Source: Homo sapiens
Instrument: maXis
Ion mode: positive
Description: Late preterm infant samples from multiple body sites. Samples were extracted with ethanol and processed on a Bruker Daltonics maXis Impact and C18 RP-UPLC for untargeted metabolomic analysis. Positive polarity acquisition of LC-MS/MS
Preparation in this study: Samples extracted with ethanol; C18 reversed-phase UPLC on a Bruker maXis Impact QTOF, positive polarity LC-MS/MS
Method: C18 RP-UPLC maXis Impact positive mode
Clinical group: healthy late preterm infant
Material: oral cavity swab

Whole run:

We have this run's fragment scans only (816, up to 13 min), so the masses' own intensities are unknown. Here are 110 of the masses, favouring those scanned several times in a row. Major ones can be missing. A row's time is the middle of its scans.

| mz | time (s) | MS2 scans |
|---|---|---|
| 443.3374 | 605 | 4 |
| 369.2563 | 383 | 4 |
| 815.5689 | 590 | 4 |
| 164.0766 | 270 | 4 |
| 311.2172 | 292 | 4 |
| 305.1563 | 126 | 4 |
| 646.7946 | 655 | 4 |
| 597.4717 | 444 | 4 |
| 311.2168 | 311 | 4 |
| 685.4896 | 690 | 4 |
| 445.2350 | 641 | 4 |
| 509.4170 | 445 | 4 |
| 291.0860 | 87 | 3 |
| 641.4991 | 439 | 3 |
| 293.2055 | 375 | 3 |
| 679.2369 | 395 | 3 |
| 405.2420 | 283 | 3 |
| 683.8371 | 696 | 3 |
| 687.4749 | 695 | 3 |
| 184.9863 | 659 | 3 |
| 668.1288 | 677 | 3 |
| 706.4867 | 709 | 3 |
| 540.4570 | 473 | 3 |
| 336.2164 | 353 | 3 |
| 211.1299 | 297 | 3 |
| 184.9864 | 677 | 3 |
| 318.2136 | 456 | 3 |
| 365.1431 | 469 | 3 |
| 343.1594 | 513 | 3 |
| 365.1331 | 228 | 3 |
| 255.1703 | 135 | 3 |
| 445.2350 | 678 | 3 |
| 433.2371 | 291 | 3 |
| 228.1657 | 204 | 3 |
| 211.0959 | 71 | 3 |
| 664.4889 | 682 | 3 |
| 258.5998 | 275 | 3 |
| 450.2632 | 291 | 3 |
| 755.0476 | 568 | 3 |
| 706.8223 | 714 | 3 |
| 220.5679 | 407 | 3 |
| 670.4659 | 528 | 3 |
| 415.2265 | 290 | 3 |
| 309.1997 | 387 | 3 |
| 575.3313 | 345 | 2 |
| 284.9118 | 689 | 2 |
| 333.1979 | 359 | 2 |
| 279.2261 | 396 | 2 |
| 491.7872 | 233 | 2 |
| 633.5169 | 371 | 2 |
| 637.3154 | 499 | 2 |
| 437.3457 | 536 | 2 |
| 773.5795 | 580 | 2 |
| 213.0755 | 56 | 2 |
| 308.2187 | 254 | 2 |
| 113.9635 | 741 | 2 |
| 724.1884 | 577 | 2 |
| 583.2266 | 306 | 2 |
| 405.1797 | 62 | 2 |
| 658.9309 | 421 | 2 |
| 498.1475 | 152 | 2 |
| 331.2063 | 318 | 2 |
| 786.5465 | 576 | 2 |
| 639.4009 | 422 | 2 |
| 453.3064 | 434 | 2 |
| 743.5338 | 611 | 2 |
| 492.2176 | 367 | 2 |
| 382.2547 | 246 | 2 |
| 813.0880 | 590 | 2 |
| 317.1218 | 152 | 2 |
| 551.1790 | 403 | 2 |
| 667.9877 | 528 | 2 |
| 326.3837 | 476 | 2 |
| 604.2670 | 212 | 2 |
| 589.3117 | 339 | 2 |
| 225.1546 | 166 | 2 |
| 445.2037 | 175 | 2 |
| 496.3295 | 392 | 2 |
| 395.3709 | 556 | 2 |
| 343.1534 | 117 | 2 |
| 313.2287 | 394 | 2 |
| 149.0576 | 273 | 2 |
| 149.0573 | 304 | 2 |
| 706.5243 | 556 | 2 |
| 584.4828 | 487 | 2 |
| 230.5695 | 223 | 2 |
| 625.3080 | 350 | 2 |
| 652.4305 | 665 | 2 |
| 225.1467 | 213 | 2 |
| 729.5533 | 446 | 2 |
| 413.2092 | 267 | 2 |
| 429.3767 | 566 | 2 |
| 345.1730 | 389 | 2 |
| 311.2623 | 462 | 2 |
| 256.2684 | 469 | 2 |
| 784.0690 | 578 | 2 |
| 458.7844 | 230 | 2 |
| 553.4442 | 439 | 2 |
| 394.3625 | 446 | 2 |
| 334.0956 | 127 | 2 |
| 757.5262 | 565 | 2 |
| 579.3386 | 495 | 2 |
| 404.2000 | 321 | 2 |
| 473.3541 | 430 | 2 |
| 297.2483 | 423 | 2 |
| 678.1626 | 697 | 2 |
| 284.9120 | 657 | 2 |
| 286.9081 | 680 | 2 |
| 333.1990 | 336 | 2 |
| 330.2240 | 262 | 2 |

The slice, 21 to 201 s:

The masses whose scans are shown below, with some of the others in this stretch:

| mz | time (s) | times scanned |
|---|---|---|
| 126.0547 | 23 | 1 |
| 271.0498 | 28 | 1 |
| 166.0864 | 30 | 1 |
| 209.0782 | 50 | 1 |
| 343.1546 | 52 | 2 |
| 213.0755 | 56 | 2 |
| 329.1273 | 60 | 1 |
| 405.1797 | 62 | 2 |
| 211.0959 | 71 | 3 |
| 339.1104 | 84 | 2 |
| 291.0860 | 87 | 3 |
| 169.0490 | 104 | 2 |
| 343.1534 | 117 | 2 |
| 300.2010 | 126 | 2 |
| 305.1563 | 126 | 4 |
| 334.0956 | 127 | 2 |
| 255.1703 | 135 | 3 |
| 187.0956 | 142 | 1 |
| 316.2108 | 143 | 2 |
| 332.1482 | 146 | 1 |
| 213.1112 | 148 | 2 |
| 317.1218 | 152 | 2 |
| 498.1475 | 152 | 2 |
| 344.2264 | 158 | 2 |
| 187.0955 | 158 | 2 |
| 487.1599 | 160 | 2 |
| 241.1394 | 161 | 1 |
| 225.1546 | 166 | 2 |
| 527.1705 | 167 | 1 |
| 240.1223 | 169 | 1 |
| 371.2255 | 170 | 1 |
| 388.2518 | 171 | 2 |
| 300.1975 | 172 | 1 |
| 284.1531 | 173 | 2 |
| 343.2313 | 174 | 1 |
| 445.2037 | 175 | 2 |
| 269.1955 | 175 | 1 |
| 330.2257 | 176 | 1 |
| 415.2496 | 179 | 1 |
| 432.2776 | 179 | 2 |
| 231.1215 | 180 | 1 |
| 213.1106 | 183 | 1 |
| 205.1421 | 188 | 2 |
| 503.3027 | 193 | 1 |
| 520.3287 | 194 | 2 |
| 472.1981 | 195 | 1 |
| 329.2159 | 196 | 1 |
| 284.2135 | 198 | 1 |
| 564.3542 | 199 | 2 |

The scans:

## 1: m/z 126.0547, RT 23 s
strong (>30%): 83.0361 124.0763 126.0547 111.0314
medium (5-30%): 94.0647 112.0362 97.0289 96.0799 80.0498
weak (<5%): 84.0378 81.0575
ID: Likely formula C6H7NO2 ([M+H]+, ion C6H8NO2+).
Peak assignments: 80.0498: C5H6N+ loss of CH2O2 | 97.0289: C5H5O2+ loss of CH3N | 126.0547: C6H8NO2+ (precursor)

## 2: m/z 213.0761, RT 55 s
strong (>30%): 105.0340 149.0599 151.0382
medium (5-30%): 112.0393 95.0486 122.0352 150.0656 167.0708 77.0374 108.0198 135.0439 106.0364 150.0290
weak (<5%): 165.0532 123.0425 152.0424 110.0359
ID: Likely formula C10H12O5 ([M+H]+, ion C10H13O5+).
Peak assignments: 77.0374: C6H5+ | 95.0486: C6H7O+ | 105.0340: C7H5O+ | 123.0425: C7H7O2+ loss of C3H6O3 | 135.0439: C8H7O2+ loss of C2H6O3 | 149.0599: C9H9O2+ loss of CH2O2 + H2O | 151.0382: C8H7O3+ loss of C2H6O2 | 165.0532: C9H9O3+ loss of CH4O2 | 167.0708: C9H11O3+ loss of CH2O2

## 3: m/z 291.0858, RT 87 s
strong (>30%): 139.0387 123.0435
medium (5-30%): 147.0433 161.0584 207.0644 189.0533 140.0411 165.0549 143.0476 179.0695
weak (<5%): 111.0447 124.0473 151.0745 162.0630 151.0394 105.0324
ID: epicatechin, C15H14O6, [M+H]+, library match (level 2). SMILES Oc1cc(O)c2c(c1)OC(c1ccc(O)c(O)c1)C(O)C2 The isomer 3`,4,4`,5,7-Pentahydroxyflavan (Oc1cc(O)c2c(c1)OC(c1ccc(O)c(O)c1)CC2O) fits about as well. Belongs to Flavonoids.
Peak assignments: 111.0447: C6H7O2+ | 123.0435: C7H7O2+ | 139.0387: C7H7O3+ | 143.0476: C10H7O+ | 147.0433: C9H7O2+ | 151.0394: C8H7O3+ | 161.0584: C10H9O2+ | 165.0549: C9H9O3+ | 179.0695: C10H11O3+ | 189.0533: C11H9O3+ | 207.0644: C11H11O4+ loss of C4H4O2

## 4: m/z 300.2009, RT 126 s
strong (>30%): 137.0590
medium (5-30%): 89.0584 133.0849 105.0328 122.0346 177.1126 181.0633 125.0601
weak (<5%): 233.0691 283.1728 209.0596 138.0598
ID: C12H26O7, seen as [M+NH4]+; assigned to Hexaethylene glycol, OCCOCCOCCOCCOCCOCCO. Likely class: Organooxygen compounds.
Structure candidates for C12H26O7 [M+NH4]+, most likely first: Hexaethylene glycol, OCCOCCOCCOCCOCCOCCO, p=0.94 | other, p=0.06
Peak assignments: 89.0584: C4H9O2+ (*CCOCCO) | 105.0328: C7H5O+ | 125.0601: C7H9O2+ | 133.0849: C6H13O3+ (*CCOCCOCCO) | 137.0590: C8H9O2+ | 283.1728: C12H27O7+ loss of NH3

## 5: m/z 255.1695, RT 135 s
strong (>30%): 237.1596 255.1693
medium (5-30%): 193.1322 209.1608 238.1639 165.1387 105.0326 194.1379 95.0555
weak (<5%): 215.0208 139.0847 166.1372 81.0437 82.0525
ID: C13H23N2O3+ fits the precursor's mass; [M+H]+ of C13H22N2O3. Structure not assigned.
Peak assignments: 81.0437: C4H5N2+ | 105.0326: C7H5O+ | 139.0847: C7H11N2O+ | 165.1387: C10H17N2+ loss of C3H6O3 | 193.1322: C11H17N2O+ loss of C2H6O2 | 237.1596: C13H21N2O2+ loss of H2O | 255.1693: C13H23N2O3+ (precursor)

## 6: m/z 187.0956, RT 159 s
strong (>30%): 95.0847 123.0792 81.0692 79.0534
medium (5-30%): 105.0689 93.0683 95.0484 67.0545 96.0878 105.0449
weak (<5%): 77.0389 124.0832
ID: Likely formula C9H14O4 ([M+H]+, ion C9H15O4+).
Peak assignments: 67.0545: C5H7+ | 77.0389: C6H5+ | 79.0534: C6H7+ | 81.0692: C6H9+ | 93.0683: C7H9+ loss of C2H6O4 | 95.0484: C6H7O+ loss of C3H8O3 | 95.0847: C7H11+ loss of C2H4O4 | 105.0689: C8H9+ | 123.0792: C8H11O+ loss of CH2O2 + H2O

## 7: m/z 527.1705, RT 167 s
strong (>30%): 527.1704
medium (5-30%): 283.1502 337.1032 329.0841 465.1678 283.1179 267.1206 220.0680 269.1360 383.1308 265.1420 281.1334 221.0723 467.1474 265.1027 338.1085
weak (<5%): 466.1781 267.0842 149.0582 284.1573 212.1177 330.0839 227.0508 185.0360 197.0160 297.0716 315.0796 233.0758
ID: Likely formula C22H32O13 ([M+Na]+, ion C22H32NaO13+). Likely class: Saccharolipids.
Structure candidates for C22H32O13 [M+Na]+, most likely first: COc1cc(CC(O)CO)ccc1OC1OC(COC(=O)CC(C)(O)CC(=O)O)C(O)C(O)C1O (in silico), p=0.17 | other, p=0.83
Peak assignments: 227.0508: C8H12NaO6+ | 233.0758: C11H14NaO4+ | 283.1179: C14H19O6+ | 315.0796: C15H16NaO6+ | 337.1032: C20H17O5+ | 465.1678: C21H30NaO10+ loss of CH2O3 | 467.1474: C20H28NaO11+ loss of C2H4O2 | 527.1704: C22H32NaO13+ (precursor)

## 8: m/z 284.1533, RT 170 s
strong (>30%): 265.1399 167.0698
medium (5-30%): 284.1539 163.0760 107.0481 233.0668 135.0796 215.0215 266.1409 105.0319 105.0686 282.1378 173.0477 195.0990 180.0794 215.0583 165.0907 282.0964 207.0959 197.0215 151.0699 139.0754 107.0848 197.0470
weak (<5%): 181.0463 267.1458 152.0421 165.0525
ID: Likely calcium adduct ion: CaC13H26NO3+.

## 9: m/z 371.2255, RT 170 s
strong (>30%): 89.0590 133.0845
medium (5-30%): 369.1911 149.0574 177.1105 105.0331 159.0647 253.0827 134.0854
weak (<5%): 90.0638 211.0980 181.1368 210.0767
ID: Likely Octaethylene glycol, OCCOCCOCCOCCOCCOCCOCCOCCO (C16H34O9, [M+H]+). Likely class: Organooxygen compounds.
Structure candidates for C16H34O9 [M+H]+, most likely first: Octaethylene glycol, OCCOCCOCCOCCOCCOCCOCCOCCO, p=0.88 | other, p=0.12
Peak assignments: 89.0590: C4H9O2+ (*CCOCCO) | 105.0331: C7H5O+ | 133.0845: C6H13O3+ (*CCOCCOCCO) | 149.0574: C9H9O2+ | 159.0647: C7H11O4+ | 177.1105: C8H17O4+ (*CCOCCOCCOCCO)

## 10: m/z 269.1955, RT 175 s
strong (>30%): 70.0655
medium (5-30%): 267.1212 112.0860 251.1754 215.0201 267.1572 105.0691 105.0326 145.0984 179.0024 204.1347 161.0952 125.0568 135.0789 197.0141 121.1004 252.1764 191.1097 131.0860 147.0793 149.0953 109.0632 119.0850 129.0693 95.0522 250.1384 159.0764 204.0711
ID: Tentative composition C13H25N4O2+. This scan alone may not settle the call.
Peak assignments: 70.0655: C4H8N+ | 105.0326: C7H5O+ | 105.0691: C8H9+ | 109.0632: C7H9O+ | 112.0860: C5H10N3+ | 119.0850: C9H11+ | 121.1004: C9H13+ | 129.0693: C10H9+ | 131.0860: C10H11+ | 135.0789: C9H11O+ | 147.0793: C10H11O+ | 149.0953: C10H13O+ | 161.0952: C11H13O+

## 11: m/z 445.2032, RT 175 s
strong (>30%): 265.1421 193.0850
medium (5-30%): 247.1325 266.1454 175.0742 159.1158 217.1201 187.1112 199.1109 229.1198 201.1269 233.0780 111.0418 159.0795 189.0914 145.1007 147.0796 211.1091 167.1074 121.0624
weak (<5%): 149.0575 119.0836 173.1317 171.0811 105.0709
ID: C21H32O10, [M+H]+, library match (level 2). SMILES CC(C=CC1(O)C2(C)COC1(C)CC(OC1OC(CO)C(O)C(O)C1O)C2)=CC(=O)O Stereochemistry is not determined. Belongs to Lipids and lipid-like molecules > Prenol lipids.
Peak assignments: 105.0709: C8H9+ | 111.0418: C6H7O2+ | 119.0836: C9H11+ | 121.0624: C8H9O+ | 145.1007: C11H13+ | 147.0796: C10H11O+ | 159.0795: C11H11O+ | 159.1158: C12H15+ | 173.1317: C13H17+ | 175.0742: C11H11O2+ | 187.1112: C13H15O+ | 189.0914: C12H13O2+ | 193.0850: C11H13O3+ | 199.1109: C14H15O+ | 201.1269: C14H17O+ | 211.1091: C15H15O+ | 217.1201: C14H17O2+ | 229.1198: C15H17O2+ | 247.1325: C15H19O3+ | 265.1421: C15H21O4+

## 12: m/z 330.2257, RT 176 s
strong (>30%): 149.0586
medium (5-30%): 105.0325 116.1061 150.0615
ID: Likely formula C17H31NO5 ([M+H]+, ion C17H32NO5+). This scan alone may not settle the call.
Structure candidates for C17H31NO5 [M+H]+, most likely first: COCCN1C(C)(C)CC(OC(=O)CCCC(=O)O)CC1(C)C (in silico), p=0.06 | COCCN1C(C)(C)CC(OC(=O)CCC(=O)OC)CC1(C)C (in silico), p=0.05 | other, p=0.89
Peak assignments: 105.0325: C7H5O+ | 116.1061: C6H14NO+ | 149.0586: C9H9O2+

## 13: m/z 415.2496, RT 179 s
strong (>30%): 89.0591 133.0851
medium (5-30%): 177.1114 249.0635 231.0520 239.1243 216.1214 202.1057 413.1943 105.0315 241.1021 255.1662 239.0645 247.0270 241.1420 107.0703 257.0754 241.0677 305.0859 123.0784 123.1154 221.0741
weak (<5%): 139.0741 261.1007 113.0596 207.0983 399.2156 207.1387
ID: Likely Nonaethylene glycol, OCCOCCOCCOCCOCCOCCOCCOCCOCCO (C18H38O10, [M+H]+). Likely class: Organooxygen compounds.
Structure candidates for C18H38O10 [M+H]+, most likely first: Nonaethylene glycol, OCCOCCOCCOCCOCCOCCOCCOCCOCCO, p=0.79 | other, p=0.21
Peak assignments: 89.0591: C4H9O2+ (*CCOCCO) | 105.0315: C7H5O+ | 107.0703: C4H11O3+ (*OCCOCCO) | 113.0596: C6H9O2+ | 123.0784: C8H11O+ | 123.1154: C9H15+ | 133.0851: C6H13O3+ (*CCOCCOCCO) | 139.0741: C8H11O2+ | 177.1114: C8H17O4+ (*CCOCCOCCOCCO) | 207.0983: C12H15O3+ | 207.1387: C13H19O2+ | 399.2156: C17H35O10+ loss of CH4

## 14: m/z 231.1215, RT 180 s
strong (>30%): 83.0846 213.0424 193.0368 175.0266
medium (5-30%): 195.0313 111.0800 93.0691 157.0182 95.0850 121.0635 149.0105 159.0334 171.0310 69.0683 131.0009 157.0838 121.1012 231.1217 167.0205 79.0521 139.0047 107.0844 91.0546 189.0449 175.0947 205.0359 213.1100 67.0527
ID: Tentative composition C11H19O5+. Another ion of the same compound would help confirm this.

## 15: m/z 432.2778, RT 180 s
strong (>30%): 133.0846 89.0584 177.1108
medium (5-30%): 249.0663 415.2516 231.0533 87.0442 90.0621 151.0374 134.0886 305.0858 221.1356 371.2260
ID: Appears at about the same time as scan 13, and together they fit one molecule, C18H38O10, as [M+H]+ there and [M+NH4]+ here. Likely Nonaethylene glycol, OCCOCCOCCOCCOCCOCCOCCOCCOCCO (C18H38O10, [M+NH4]+). Likely class: Organooxygen compounds.
Structure candidates for C18H38O10 [M+NH4]+, most likely first: Nonaethylene glycol, OCCOCCOCCOCCOCCOCCOCCOCCOCCO, p=0.84 | other, p=0.16
Peak assignments: 87.0442: C4H7O2+ | 89.0584: C4H9O2+ (*CCOCCO) | 133.0846: C6H13O3+ (*CCOCCOCCO) | 151.0374: C8H7O3+ | 177.1108: C8H17O4+ (*CCOCCOCCOCCO) | 221.1356: C10H21O5+ (*CCOCCOCCOCCOCCO) | 371.2260: C16H35O9+ (*OCCOCCOCCOCCOCCOCCOCCOCCO) | 415.2516: C18H39O10+ loss of NH3

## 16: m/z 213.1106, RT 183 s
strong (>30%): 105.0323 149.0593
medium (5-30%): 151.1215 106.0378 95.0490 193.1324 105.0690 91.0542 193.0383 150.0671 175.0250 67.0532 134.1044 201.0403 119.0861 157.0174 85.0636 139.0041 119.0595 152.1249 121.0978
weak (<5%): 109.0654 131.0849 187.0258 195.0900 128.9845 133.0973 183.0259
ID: Tentative composition C11H17O4+.
Peak assignments: 67.0532: C5H7+ | 85.0636: C5H9O+ | 91.0542: C7H7+ | 95.0490: C6H7O+ | 105.0323: C7H5O+ | 105.0690: C8H9+ | 109.0654: C7H9O+ | 119.0861: C9H11+ loss of C2H6O4 | 131.0849: C10H11+ | 149.0593: C9H9O2+

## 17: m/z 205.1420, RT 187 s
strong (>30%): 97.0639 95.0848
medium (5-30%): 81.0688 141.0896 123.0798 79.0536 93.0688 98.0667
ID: Likely formula C10H20O4 ([M+H]+, ion C10H21O4+).
Peak assignments: 79.0536: C6H7+ | 81.0688: C6H9+ | 93.0688: C7H9+ | 95.0848: C7H11+ | 97.0639: C6H9O+ | 123.0798: C8H11O+ | 141.0896: C8H13O2+

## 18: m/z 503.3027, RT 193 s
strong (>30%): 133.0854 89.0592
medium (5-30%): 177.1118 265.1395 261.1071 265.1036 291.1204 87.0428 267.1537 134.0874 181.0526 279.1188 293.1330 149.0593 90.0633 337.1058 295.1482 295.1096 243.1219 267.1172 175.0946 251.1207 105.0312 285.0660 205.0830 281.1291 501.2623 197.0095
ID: Likely undecaethylene glycol, OCCOCCOCCOCCOCCOCCOCCOCCOCCOCCOCCO (C22H46O12, [M+H]+). Likely class: Organooxygen compounds. This scan alone may not settle the call.
Structure candidates for C22H46O12 [M+H]+, most likely first: undecaethylene glycol, OCCOCCOCCOCCOCCOCCOCCOCCOCCOCCOCCO, p=0.78 | other, p=0.22
Peak assignments: 87.0428: C4H7O2+ | 89.0592: C4H9O2+ (*CCOCCO) | 105.0312: C7H5O+ | 133.0854: C6H13O3+ (*CCOCCOCCO) | 149.0593: C9H9O2+ | 175.0946: C8H15O4+ | 177.1118: C8H17O4+ (*CCOCCOCCOCCO) | 205.0830: C12H13O3+ | 243.1219: C12H19O5+ | 265.1036: C14H17O5+ | 265.1395: C15H21O4+

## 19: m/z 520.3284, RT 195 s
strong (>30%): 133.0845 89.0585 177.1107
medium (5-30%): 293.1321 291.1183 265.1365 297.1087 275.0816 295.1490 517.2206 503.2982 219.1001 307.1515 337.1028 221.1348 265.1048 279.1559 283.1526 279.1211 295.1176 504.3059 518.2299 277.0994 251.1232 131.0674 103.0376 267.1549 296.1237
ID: Appears at about the same time as scan 18, and together they fit one molecule, C22H46O12, as [M+H]+ there and [M+NH4]+ here. Likely undecaethylene glycol, OCCOCCOCCOCCOCCOCCOCCOCCOCCOCCOCCO (C22H46O12, [M+NH4]+). This scan alone may not settle the call.
Structure candidates for C22H46O12 [M+NH4]+, most likely first: undecaethylene glycol, OCCOCCOCCOCCOCCOCCOCCOCCOCCOCCOCCO, p=0.73 | other, p=0.27
Peak assignments: 89.0585: C4H9O2+ (*CCOCCO) | 103.0376: C4H7O3+ | 133.0845: C6H13O3+ (*CCOCCOCCO) | 177.1107: C8H17O4+ (*CCOCCOCCOCCO) | 219.1001: C13H15O3+ | 221.1348: C10H21O5+ (*CCOCCOCCOCCOCCO) | 265.1048: C14H17O5+ | 267.1549: C15H23O4+ | 279.1211: C15H19O5+ | 279.1559: C16H23O4+ | 283.1526: C15H23O5+ | 503.2982: C22H47O12+ loss of NH3

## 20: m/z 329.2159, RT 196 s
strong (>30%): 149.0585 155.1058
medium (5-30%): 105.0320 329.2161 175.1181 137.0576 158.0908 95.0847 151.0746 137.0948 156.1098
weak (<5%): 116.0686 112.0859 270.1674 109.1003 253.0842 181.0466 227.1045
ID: Tentative composition C15H29N4O4+.
Structure candidates for C15H28N4O4 [M+H]+, most likely first: CCCCCC(=O)CCC(=O)NC(CCCNC(=N)N)C(=O)O (in silico), p=0.15 | other, p=0.85
Peak assignments: 95.0847: C7H11+ | 105.0320: C7H5O+ | 109.1003: C8H13+ | 112.0859: C5H10N3+ | 137.0948: C9H13O+ | 149.0585: C9H9O2+ | 151.0746: C9H11O2+ | 155.1058: C9H15O2+ | 158.0908: C6H12N3O2+ | 175.1181: C6H15N4O2+ | 270.1674: C14H24NO4+ loss of CH5N3 | 329.2161: C15H29N4O4+ (precursor)

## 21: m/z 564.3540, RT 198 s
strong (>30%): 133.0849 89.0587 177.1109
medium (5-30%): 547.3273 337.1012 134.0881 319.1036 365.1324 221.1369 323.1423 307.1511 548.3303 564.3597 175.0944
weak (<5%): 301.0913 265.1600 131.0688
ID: Formula C24H50O13, ion [M+NH4]+. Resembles dodecaethylene glycol (OCCOCCOCCOCCOCCOCCOCCOCCOCCOCCOCCOCCO) but not peak for peak; possibly an isomer. Class: Organic oxygen compounds > Organooxygen compounds.
Peak assignments: 89.0587: C4H9O2+ | 131.0688: C6H11O3+ | 133.0849: C6H13O3+ | 175.0944: C8H15O4+ | 177.1109: C8H17O4+ | 221.1369: C10H21O5+ | 564.3597: C24H54NO13+ (precursor)

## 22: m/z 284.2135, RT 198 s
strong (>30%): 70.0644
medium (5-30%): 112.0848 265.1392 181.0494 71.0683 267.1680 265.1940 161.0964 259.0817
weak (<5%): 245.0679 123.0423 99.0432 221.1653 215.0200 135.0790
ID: Low-mass fragments fit 70.0644 C4H8N+. Tentative formulas, best first: C18H26N3+, score 0.10. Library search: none.

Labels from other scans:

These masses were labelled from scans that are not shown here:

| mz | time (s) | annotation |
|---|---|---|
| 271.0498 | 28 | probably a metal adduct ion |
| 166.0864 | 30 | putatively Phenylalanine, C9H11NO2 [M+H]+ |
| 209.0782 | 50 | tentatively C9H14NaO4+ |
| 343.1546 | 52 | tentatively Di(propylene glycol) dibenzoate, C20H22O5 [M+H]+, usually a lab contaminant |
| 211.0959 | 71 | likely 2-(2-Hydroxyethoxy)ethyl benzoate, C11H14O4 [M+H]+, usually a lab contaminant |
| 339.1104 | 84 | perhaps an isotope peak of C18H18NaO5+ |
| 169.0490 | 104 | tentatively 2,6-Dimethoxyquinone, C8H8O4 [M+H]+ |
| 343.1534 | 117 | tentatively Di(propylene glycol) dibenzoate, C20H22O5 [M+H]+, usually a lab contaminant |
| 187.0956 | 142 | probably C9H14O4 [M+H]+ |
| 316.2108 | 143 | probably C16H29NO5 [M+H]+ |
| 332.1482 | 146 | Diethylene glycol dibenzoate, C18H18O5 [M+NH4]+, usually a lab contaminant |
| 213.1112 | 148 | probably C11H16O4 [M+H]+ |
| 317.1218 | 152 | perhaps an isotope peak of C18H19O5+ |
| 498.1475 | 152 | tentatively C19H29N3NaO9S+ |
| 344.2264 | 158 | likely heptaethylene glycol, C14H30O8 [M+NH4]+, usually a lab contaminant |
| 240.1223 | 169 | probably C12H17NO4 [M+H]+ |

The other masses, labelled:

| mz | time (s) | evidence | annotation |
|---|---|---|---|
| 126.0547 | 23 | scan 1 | probably C6H7NO2 [M+H]+ |
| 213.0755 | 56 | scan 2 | probably C10H12O5 [M+H]+ |
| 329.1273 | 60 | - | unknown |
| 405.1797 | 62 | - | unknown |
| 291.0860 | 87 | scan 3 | putatively epicatechin or an isomer, C15H14O6 [M+H]+ |
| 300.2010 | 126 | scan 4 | Hexaethylene glycol, C12H26O7 [M+NH4]+, usually a lab contaminant |
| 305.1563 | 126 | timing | probably [M+Na]+ of the molecule that gives 300.2010 (Hexaethylene glycol), usually a lab contaminant |
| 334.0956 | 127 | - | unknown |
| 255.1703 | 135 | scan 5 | probably C13H22N2O3 [M+H]+ |
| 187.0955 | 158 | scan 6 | probably C9H14O4 [M+H]+ |
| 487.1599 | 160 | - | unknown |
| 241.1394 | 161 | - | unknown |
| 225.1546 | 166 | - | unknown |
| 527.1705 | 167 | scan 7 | probably C22H32O13 [M+Na]+ |
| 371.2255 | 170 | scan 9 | likely Octaethylene glycol, C16H34O9 [M+H]+, usually a lab contaminant |
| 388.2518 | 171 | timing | probably [M+NH4]+ of the molecule that gives 371.2255 (likely Octaethylene glycol), usually a lab contaminant |
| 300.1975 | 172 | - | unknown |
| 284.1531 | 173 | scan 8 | probably a calcium adduct ion |
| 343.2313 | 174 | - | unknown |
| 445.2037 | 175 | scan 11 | putatively CC(C=CC1(O)C2(C)COC1(C)CC(OC1OC(CO)C(O)C(O)C1O)C2)=CC(=O)O or an isomer, C21H32O10 [M+H]+ |
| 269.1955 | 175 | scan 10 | tentatively C13H25N4O2+ |
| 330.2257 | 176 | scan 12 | probably C17H31NO5 [M+H]+ |
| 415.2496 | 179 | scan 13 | likely Nonaethylene glycol, C18H38O10 [M+H]+, usually a lab contaminant |
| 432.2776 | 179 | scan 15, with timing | probably [M+NH4]+ of the molecule that gives 415.2496 (likely Nonaethylene glycol), usually a lab contaminant |
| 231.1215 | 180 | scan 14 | tentatively C11H19O5+ |
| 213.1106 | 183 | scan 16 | tentatively C11H17O4+ |
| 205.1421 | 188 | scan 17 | probably C10H20O4 [M+H]+ |
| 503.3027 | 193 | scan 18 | likely undecaethylene glycol, C22H46O12 [M+H]+, usually a lab contaminant |
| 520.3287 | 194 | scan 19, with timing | probably [M+NH4]+ of the molecule that gives 503.3027 (likely undecaethylene glycol), usually a lab contaminant |
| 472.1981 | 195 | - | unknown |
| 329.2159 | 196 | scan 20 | tentatively C15H29N4O4+ |
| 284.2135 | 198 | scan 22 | unknown |
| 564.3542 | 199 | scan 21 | tentatively dodecaethylene glycol or an isomer, C24H50O13 [M+NH4]+, usually a lab contaminant |

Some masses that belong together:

- At 126 s, 2 masses probably come from one molecule, Hexaethylene glycol (C12H26O7), usually a lab contaminant: 300.2010 [M+NH4]+ and 305.1563 [M+Na]+.
- At 170 s, 2 masses probably come from one molecule, likely Octaethylene glycol (C16H34O9), usually a lab contaminant: 371.2255 [M+H]+ and 388.2518 [M+NH4]+.
- At 179 s, 2 masses probably come from one molecule, likely Nonaethylene glycol (C18H38O10), usually a lab contaminant: 415.2496 [M+H]+ and 432.2776 [M+NH4]+.
- At 193 s, 2 masses probably come from one molecule, likely undecaethylene glycol (C22H46O12), usually a lab contaminant: 503.3027 [M+H]+ and 520.3287 [M+NH4]+.